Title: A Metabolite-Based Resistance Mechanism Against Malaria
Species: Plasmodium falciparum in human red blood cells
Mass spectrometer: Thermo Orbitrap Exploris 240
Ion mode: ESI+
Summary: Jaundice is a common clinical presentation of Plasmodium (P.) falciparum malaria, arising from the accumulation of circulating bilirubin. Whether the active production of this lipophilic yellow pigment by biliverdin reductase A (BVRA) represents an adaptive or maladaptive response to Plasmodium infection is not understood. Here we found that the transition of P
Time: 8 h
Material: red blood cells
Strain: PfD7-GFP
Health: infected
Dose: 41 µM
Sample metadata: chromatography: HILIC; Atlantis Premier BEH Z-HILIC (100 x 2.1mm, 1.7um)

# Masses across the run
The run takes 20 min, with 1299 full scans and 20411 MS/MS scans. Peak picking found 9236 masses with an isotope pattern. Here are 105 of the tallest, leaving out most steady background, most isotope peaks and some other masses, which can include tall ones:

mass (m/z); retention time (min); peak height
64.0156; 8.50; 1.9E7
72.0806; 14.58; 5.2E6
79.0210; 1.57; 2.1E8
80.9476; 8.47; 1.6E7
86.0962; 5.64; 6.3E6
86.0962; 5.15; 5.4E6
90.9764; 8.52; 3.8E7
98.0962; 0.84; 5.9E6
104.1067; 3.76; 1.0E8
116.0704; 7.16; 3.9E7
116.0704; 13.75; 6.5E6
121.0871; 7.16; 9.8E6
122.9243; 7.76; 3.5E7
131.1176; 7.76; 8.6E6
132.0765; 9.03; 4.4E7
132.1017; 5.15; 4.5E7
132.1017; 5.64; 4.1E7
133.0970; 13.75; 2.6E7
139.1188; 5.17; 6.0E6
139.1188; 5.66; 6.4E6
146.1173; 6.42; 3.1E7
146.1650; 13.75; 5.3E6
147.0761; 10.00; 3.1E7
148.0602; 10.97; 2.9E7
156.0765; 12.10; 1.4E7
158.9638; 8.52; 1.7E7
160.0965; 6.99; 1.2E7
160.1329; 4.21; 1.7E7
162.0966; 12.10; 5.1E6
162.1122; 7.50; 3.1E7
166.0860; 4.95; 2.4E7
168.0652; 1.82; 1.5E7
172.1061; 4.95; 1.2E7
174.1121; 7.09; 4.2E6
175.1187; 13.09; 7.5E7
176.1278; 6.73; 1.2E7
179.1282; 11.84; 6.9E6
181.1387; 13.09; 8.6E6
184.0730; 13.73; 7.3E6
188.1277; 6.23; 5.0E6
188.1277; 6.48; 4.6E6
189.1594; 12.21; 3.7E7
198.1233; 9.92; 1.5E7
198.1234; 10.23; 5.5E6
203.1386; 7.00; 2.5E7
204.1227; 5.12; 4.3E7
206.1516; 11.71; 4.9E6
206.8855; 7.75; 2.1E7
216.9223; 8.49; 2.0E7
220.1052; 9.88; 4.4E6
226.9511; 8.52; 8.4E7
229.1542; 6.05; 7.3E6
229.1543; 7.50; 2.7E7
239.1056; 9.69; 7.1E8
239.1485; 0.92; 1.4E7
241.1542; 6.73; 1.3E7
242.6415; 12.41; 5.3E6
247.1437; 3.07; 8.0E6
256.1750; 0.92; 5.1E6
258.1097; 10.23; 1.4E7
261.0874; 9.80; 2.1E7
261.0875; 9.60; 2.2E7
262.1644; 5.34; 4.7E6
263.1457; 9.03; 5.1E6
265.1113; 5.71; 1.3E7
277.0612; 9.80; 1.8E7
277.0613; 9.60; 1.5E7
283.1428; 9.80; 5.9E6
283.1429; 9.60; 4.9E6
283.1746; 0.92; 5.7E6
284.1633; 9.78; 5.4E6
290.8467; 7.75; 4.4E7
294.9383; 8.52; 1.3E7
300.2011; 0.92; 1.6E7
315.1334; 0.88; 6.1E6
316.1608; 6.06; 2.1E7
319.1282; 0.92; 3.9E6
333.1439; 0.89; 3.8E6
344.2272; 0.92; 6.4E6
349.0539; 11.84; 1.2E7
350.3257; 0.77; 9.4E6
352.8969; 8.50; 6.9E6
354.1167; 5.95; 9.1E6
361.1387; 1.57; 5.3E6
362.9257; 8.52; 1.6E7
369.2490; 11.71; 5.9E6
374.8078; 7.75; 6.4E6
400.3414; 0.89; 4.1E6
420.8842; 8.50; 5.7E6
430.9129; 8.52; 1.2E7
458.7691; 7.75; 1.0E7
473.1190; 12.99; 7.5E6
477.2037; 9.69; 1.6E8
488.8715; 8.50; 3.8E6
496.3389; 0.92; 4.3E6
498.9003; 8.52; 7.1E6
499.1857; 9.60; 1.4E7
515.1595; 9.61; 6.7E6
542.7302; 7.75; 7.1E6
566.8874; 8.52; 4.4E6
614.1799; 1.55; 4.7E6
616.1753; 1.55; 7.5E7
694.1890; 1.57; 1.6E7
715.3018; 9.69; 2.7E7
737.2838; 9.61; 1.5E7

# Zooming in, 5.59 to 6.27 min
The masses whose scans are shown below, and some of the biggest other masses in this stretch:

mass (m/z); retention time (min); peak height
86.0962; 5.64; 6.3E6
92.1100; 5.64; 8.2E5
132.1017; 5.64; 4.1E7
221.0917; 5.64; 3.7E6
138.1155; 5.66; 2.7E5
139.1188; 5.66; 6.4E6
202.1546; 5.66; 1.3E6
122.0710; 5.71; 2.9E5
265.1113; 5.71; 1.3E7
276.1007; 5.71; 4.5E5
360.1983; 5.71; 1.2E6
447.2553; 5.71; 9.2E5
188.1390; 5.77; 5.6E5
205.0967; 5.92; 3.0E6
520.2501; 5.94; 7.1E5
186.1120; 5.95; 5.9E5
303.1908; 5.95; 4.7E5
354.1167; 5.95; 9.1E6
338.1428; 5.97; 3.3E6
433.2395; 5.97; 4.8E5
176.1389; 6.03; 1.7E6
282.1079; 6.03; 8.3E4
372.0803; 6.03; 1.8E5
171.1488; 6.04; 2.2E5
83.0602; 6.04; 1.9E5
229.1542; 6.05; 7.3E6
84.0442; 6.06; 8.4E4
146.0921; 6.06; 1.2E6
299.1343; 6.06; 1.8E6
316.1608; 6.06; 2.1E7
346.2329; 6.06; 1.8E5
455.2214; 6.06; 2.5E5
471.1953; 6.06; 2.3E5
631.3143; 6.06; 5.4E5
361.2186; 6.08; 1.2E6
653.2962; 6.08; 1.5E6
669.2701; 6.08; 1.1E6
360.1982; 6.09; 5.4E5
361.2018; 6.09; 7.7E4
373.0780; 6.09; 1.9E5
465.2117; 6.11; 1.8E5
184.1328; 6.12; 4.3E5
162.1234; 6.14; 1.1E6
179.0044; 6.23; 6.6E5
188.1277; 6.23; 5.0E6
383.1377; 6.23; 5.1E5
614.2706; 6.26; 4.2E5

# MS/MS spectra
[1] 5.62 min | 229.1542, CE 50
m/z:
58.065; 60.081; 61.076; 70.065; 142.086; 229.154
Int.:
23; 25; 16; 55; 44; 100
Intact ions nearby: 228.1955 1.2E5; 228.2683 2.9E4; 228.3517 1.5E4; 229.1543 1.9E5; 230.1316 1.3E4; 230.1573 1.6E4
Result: C11H21N2O3+; most likely C11H20N2O3 as [M+H]+. No structure assigned. Estimated probability 0.75.
Peaks: 58.065: C3H8N+ (C8H13NO3 lost); 60.081: C3H10N+ (C8H11NO3 lost); 61.076: C2H9N2+ (C9H12O3 lost); 70.065: C4H8N+ (C7H13NO3 lost); 142.086: C7H12NO2+ (C4H9NO lost); 229.154: C11H21N2O3+ (precursor)

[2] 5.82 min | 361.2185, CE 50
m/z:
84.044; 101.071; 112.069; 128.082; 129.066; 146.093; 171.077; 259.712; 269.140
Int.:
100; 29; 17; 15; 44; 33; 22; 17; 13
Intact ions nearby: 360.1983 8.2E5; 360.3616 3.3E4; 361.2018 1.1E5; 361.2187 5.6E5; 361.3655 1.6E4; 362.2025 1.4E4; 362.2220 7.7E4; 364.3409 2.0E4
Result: Formula C14H28N6O5 ([M+H]+), rings plus double bonds: 4. No structure assigned.
Peaks: 84.044: C4H6NO+; 101.071: C4H9N2O+; 128.082: C5H10N3O+; 129.066: C5H9N2O2+; 146.093: C5H12N3O2+; 171.077: C7H11N2O3+ (C7H18N4O2 lost)

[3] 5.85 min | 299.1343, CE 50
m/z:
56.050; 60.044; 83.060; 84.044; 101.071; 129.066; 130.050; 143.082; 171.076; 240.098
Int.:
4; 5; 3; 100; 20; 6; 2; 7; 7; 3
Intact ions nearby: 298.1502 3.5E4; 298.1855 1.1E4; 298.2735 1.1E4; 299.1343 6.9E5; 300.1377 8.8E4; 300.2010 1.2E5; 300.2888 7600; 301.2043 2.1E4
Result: C12H19N4O5+; most likely C12H18N4O5 as [M+H]+. No structure assigned. Estimated probability 0.74. Likely class: Carboxylic acids and derivatives.
Candidates for C12H18N4O5 [M+H]+, with the chance of each: CC(=O)NC(CCC(N)=O)C(=O)NC1CCC(=O)NC1=O (in silico), p=16%; CC(=O)NC(CCC(N)=O)C(=O)NC(=O)C1CCC(=O)N1 (in silico), p=3%; something else, p=81%
Peaks: 56.050: C3H6N+; 60.044: C2H6NO+; 84.044: C4H6NO+; 101.071: C4H9N2O+ (C8H10N2O4 lost); 129.066: C5H9N2O2+ (C7H10N2O3 lost); 143.082: C6H11N2O2+ (C6H8N2O3 lost); 171.076: C7H11N2O3+ (C5H8N2O2 lost)

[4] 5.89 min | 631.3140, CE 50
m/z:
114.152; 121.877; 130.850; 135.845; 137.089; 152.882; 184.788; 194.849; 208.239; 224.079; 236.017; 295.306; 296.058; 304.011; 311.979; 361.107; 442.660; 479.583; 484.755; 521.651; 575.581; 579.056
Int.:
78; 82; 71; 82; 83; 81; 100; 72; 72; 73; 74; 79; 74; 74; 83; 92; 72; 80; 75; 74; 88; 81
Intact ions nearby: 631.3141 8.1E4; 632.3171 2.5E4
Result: Best ion formula, uncertain: C24H43N10O10+. Another ion of the same compound would help confirm this. Much of the strong signal is not assigned to this ion.

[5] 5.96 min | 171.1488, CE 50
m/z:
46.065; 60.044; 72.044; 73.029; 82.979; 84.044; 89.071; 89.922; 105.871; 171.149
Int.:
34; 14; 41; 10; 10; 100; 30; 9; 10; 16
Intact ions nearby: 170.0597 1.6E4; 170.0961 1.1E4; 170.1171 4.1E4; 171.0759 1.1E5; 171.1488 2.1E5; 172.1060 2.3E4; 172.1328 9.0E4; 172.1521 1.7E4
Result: C9H19N2O+; most likely C9H18N2O as [M+H]+. No structure assigned. Estimated probability 0.89.
Peaks: 46.065: C2H8N+ (C7H11NO lost); 60.044: C2H6NO+ (C7H13N lost); 72.044: C3H6NO+ (C6H13N lost); 84.044: C4H6NO+ (C5H13N lost); 89.071: C3H9N2O+ (C6H10 lost); 171.149: C9H19N2O+ (precursor)

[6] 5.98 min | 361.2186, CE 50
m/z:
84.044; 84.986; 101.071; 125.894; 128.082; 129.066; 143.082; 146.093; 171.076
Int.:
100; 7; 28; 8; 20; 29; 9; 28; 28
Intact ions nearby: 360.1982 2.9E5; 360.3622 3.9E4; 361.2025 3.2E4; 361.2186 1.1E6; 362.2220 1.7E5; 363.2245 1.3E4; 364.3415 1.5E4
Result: C14H29N6O5+ fits the precursor's mass; [M+H]+ of C14H28N6O5. Structure not assigned.
Peaks: 84.044: C4H6NO+; 101.071: C4H9N2O+; 128.082: C5H10N3O+; 129.066: C5H9N2O2+; 146.093: C5H12N3O2+; 171.076: C7H11N2O3+ (C7H18N4O2 lost)

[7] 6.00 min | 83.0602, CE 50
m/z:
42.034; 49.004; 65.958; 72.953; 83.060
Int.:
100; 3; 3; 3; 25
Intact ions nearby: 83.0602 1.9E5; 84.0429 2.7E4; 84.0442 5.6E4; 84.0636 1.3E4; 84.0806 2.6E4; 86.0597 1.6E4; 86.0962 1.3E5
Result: Composition C4H7N2+; not identified further. Estimated probability 1.00.
Peaks: 42.034: C2H4N+ (C2H3N lost); 83.060: C4H7N2+ (precursor)

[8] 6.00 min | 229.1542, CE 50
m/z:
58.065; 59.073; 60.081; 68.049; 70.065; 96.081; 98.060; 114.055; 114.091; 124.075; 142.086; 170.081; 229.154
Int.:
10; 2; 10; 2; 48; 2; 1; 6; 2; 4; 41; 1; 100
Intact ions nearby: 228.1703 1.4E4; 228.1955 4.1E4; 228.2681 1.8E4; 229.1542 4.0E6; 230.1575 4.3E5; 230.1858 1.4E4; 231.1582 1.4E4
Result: Composition C11H21N2O3+; not identified further. Estimated probability 0.99. Likely class: Carboxylic acids and derivatives.
Peaks: 58.065: C3H8N+ (C8H13NO3 lost); 60.081: C3H10N+ (C8H11NO3 lost); 70.065: C4H8N+ (C7H13NO3 lost); 96.081: C6H10N+ (C5H11NO3 lost); 114.055: C5H8NO2+ (C6H13NO lost); 114.091: C6H12NO+ (C5H9NO2 lost); 124.075: C7H10NO+ (C4H11NO2 lost); 142.086: C7H12NO2+ (C4H9NO lost); 229.154: C11H21N2O3+ (precursor)

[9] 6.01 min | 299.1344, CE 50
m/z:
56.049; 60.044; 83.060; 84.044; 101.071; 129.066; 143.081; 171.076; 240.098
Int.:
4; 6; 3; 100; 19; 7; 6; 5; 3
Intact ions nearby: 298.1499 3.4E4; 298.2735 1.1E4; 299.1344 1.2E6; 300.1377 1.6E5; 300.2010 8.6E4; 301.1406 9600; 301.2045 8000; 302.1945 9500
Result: C12H19N4O5+; most likely C12H18N4O5 as [M+H]+. No structure assigned. Estimated probability 0.74.
Candidates for C12H18N4O5 [M+H]+, with the chance of each: CC(=O)NC(CCC(N)=O)C(=O)NC1CCC(=O)NC1=O (in silico), p=16%; CC(=O)NC(CCC(N)=O)C(=O)NC(=O)C1CCC(=O)N1 (in silico), p=3%; something else, p=81%
Peaks: 60.044: C2H6NO+; 84.044: C4H6NO+; 101.071: C4H9N2O+ (C8H10N2O4 lost); 129.066: C5H9N2O2+ (C7H10N2O3 lost); 143.081: C6H11N2O2+ (C6H8N2O3 lost); 171.076: C7H11N2O3+ (C5H8N2O2 lost)

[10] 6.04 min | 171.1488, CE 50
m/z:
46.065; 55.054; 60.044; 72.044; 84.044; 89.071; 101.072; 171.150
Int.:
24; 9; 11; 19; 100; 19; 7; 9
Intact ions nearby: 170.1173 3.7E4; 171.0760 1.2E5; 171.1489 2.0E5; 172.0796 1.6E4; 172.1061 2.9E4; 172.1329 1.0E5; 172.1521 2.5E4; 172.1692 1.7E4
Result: C9H19N2O+; most likely C9H18N2O as [M+H]+. No structure assigned. Estimated probability 0.83.
Peaks: 46.065: C2H8N+ (C7H11NO lost); 55.054: C4H7+ (C5H12N2O lost); 60.044: C2H6NO+ (C7H13N lost); 72.044: C3H6NO+ (C6H13N lost); 84.044: C4H6NO+ (C5H13N lost); 89.071: C3H9N2O+ (C6H10 lost); 171.150: C9H19N2O+ (precursor)

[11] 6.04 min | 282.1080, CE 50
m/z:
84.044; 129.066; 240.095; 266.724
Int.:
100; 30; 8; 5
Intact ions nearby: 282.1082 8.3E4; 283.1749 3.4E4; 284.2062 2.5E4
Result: C12H16N3O5+; most likely C12H15N3O5 as [M+H]+. No structure assigned. Estimated probability 0.73.
Peaks: 84.044: C4H6NO+ (C8H10N2O4 lost); 129.066: C5H9N2O2+ (C7H7NO3 lost)

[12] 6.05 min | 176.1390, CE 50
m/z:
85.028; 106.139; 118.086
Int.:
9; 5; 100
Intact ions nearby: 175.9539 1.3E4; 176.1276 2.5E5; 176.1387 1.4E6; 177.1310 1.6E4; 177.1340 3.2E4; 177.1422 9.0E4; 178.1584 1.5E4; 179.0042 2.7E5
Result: Composition C7H18N3O2+; not identified further. Estimated probability 0.91.
Peaks: 85.028: C4H5O2+; 118.086: C5H12NO2+ (C2H6N2 lost)

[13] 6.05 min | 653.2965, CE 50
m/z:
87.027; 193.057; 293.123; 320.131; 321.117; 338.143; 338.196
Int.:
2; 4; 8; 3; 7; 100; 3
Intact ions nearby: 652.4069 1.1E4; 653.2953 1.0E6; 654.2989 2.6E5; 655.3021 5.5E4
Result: Appears at about the same time as scan 4, and together they fit one molecule, C24H42N10O10, as [M+H]+ there and [M+Na]+ here. So this ion is probably C24H42N10NaO10+.
Peaks: 338.143: C12H21N5NaO5+

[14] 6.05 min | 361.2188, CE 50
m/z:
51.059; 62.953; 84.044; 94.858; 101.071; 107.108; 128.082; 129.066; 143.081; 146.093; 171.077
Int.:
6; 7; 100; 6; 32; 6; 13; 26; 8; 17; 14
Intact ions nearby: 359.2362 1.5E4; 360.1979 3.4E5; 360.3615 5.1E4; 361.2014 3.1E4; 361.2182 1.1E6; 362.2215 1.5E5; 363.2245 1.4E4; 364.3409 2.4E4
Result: Formula only (level 4): C14H28N6O5, [M+H]+.
Peaks: 84.044: C4H6NO+; 101.071: C4H9N2O+; 128.082: C5H10N3O+; 129.066: C5H9N2O2+; 143.081: C6H11N2O2+; 146.093: C5H12N3O2+; 171.077: C7H11N2O3+ (C7H18N4O2 lost)

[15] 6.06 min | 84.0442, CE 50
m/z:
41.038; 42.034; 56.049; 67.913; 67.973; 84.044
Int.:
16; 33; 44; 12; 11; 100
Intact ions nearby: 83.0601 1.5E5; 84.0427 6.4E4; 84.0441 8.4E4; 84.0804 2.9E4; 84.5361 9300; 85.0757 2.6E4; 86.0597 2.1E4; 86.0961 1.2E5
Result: Composition C4H6NO+; not identified further. Possibly formed in the source. Estimated probability 0.99.
Peaks: 41.038: C3H5+ (HNCO lost); 42.034: C2H4N+ (C2H2O lost); 56.049: C3H6N+ (CO lost); 84.044: C4H6NO+ (precursor)

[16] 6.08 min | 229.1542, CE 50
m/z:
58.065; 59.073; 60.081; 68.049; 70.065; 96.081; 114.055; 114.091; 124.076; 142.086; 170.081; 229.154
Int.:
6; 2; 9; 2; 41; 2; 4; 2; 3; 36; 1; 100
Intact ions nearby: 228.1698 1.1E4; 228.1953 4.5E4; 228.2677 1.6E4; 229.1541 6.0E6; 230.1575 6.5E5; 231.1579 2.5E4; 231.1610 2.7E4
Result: Composition C11H21N2O3+; not identified further. Estimated probability 0.99.
Peaks: 58.065: C3H8N+ (C8H13NO3 lost); 60.081: C3H10N+ (C8H11NO3 lost); 70.065: C4H8N+ (C7H13NO3 lost); 96.081: C6H10N+ (C5H11NO3 lost); 114.055: C5H8NO2+ (C6H13NO lost); 114.091: C6H12NO+ (C5H9NO2 lost); 124.076: C7H10NO+ (C4H11NO2 lost); 142.086: C7H12NO2+ (C4H9NO lost); 229.154: C11H21N2O3+ (precursor)

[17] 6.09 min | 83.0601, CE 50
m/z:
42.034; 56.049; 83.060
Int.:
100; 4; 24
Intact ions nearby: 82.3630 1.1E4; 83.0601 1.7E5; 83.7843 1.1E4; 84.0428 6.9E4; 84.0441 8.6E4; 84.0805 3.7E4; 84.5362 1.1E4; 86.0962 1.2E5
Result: Composition C4H7N2+; not identified further. Estimated probability 0.99.
Peaks: 42.034: C2H4N+ (C2H3N lost); 83.060: C4H7N2+ (precursor)

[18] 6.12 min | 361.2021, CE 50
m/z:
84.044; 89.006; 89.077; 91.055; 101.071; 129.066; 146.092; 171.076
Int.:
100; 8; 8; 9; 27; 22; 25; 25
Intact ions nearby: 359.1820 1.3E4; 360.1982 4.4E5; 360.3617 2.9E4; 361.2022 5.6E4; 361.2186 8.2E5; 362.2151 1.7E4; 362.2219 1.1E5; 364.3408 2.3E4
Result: By mass alone: 146.092 C5H12N3O2+, 129.066 C5H9N2O2+, 101.071 C4H9N2O+, 91.055 C7H7+, 84.044 C4H6NO+. The spectrum may be mixed.

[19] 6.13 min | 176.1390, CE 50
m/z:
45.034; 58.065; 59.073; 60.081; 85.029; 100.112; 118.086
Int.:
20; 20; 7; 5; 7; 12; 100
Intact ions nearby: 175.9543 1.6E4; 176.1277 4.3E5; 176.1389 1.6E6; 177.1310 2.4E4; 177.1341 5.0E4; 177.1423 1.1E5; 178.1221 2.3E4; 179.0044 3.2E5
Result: Best ion formula, uncertain: C7H18N3O2+. Estimated probability 0.83.
Peaks: 45.034: C2H5O+ (C5H13N3O lost); 58.065: C3H8N+ (C4H10N2O2 lost); 60.081: C3H10N+ (C4H8N2O2 lost); 85.029: C4H5O2+; 100.112: C6H14N+ (CH4N2O2 lost); 118.086: C5H12NO2+ (C2H6N2 lost)

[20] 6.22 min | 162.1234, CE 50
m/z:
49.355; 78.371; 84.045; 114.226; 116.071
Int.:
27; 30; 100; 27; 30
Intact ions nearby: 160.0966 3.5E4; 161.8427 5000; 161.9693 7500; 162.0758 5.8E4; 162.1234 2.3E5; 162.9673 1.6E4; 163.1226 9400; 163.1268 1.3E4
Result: Composition C6H16N3O2+; not identified further. Estimated probability 0.98.
Peaks: 84.045: C4H6NO+; 116.071: C5H10NO2+ (CH6N2 lost)

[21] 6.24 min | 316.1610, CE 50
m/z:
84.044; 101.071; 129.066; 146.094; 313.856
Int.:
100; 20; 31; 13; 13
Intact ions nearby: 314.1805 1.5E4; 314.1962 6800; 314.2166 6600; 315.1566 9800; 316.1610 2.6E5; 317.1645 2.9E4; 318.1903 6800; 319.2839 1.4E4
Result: This mass peaks at the same time as that of scan 3, and together they fit one molecule, C12H18N4O5, as [M+H]+ there and [M+NH4]+ here. So this ion is probably C12H22N5O5+.
Candidates for C12H21N5O5 [M+H]+, with the chance of each: N2-Acetyl-glutaminyl-glutamamide, CC(=O)NC(CCC(N)=O)C(=O)NC(CCC(N)=O)C(N)=O, p=17%; NC(=O)CCC(N)C(=O)NC(CCC(N)=O)C(=O)NCC=O (in silico), p=3%; something else, p=80%
Peaks: 84.044: C4H6NO+; 101.071: C4H9N2O+; 129.066: C5H9N2O2+ (C7H13N3O3 lost)

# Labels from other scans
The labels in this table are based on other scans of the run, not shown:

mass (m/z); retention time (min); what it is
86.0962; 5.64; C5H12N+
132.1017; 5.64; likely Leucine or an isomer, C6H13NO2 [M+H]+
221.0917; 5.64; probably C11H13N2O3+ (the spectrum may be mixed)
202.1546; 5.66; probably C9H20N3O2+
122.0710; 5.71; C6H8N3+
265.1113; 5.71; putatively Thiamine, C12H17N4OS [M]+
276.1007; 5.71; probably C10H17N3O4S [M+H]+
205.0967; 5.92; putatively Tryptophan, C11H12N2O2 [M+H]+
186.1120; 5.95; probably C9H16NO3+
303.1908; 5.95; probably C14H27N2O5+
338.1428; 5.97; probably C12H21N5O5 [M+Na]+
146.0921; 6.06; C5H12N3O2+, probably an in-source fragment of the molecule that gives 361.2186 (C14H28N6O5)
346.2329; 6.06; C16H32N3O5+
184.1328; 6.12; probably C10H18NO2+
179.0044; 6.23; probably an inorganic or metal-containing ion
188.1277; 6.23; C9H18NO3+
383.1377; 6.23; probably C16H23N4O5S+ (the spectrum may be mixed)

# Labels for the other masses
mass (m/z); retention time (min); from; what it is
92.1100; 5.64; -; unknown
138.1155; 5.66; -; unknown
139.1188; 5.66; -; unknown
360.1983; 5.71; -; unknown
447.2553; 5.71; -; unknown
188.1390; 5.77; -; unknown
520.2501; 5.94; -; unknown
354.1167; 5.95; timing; probably [M+K]+ of the molecule that gives 338.1428 (C12H21N5O5)
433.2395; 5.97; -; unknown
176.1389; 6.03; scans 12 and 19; C7H18N3O2+
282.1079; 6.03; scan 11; probably C12H15N3O5 [M+H]+
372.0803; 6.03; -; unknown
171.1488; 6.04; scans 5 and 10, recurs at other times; probably C9H18N2O [M+H]+ (perhaps background, or a peak's tail)
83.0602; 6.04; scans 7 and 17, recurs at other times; C4H7N2+ (perhaps background, or a peak's tail)
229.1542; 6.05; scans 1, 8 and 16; probably C11H20N2O3 [M+H]+
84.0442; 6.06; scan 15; C4H6NO+
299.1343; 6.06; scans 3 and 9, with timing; probably [M+NH4]+ of the molecule that gives 282.1079 (C12H15N3O5)
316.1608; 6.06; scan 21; probably C12H21N5O5 [M+H]+
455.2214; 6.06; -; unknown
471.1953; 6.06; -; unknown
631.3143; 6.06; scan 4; tentatively C24H43N10O10+ (the spectrum may be mixed)
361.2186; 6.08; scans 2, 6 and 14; probably C14H28N6O5 [M+H]+
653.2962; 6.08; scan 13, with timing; probably [2M+Na]+ of the molecule that gives 316.1608 (C12H21N5O5)
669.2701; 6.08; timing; probably [2M+K]+ of the molecule that gives 316.1608 (C12H21N5O5)
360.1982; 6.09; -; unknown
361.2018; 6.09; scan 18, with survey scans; probably an isotope peak of 360.1982
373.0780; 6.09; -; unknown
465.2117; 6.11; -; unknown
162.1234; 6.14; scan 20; C6H16N3O2+
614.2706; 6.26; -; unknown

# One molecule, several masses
- At 5.97 min, 2 masses probably come from one molecule, C12H21N5O5: 338.1428 [M+Na]+ and 354.1167 [M+K]+.
- At 6.03 min, 2 masses probably come from one molecule, C12H15N3O5: 282.1079 [M+H]+ and 299.1343 [M+NH4]+.
- At 6.06 min, 3 masses probably come from one molecule, C12H21N5O5: 316.1608 [M+H]+, 653.2962 [2M+Na]+ and 669.2701 [2M+K]+.
- At 6.08 min, 2 masses probably come from one molecule, C14H28N6O5: 361.2186 [M+H]+ and 146.0921 fragment.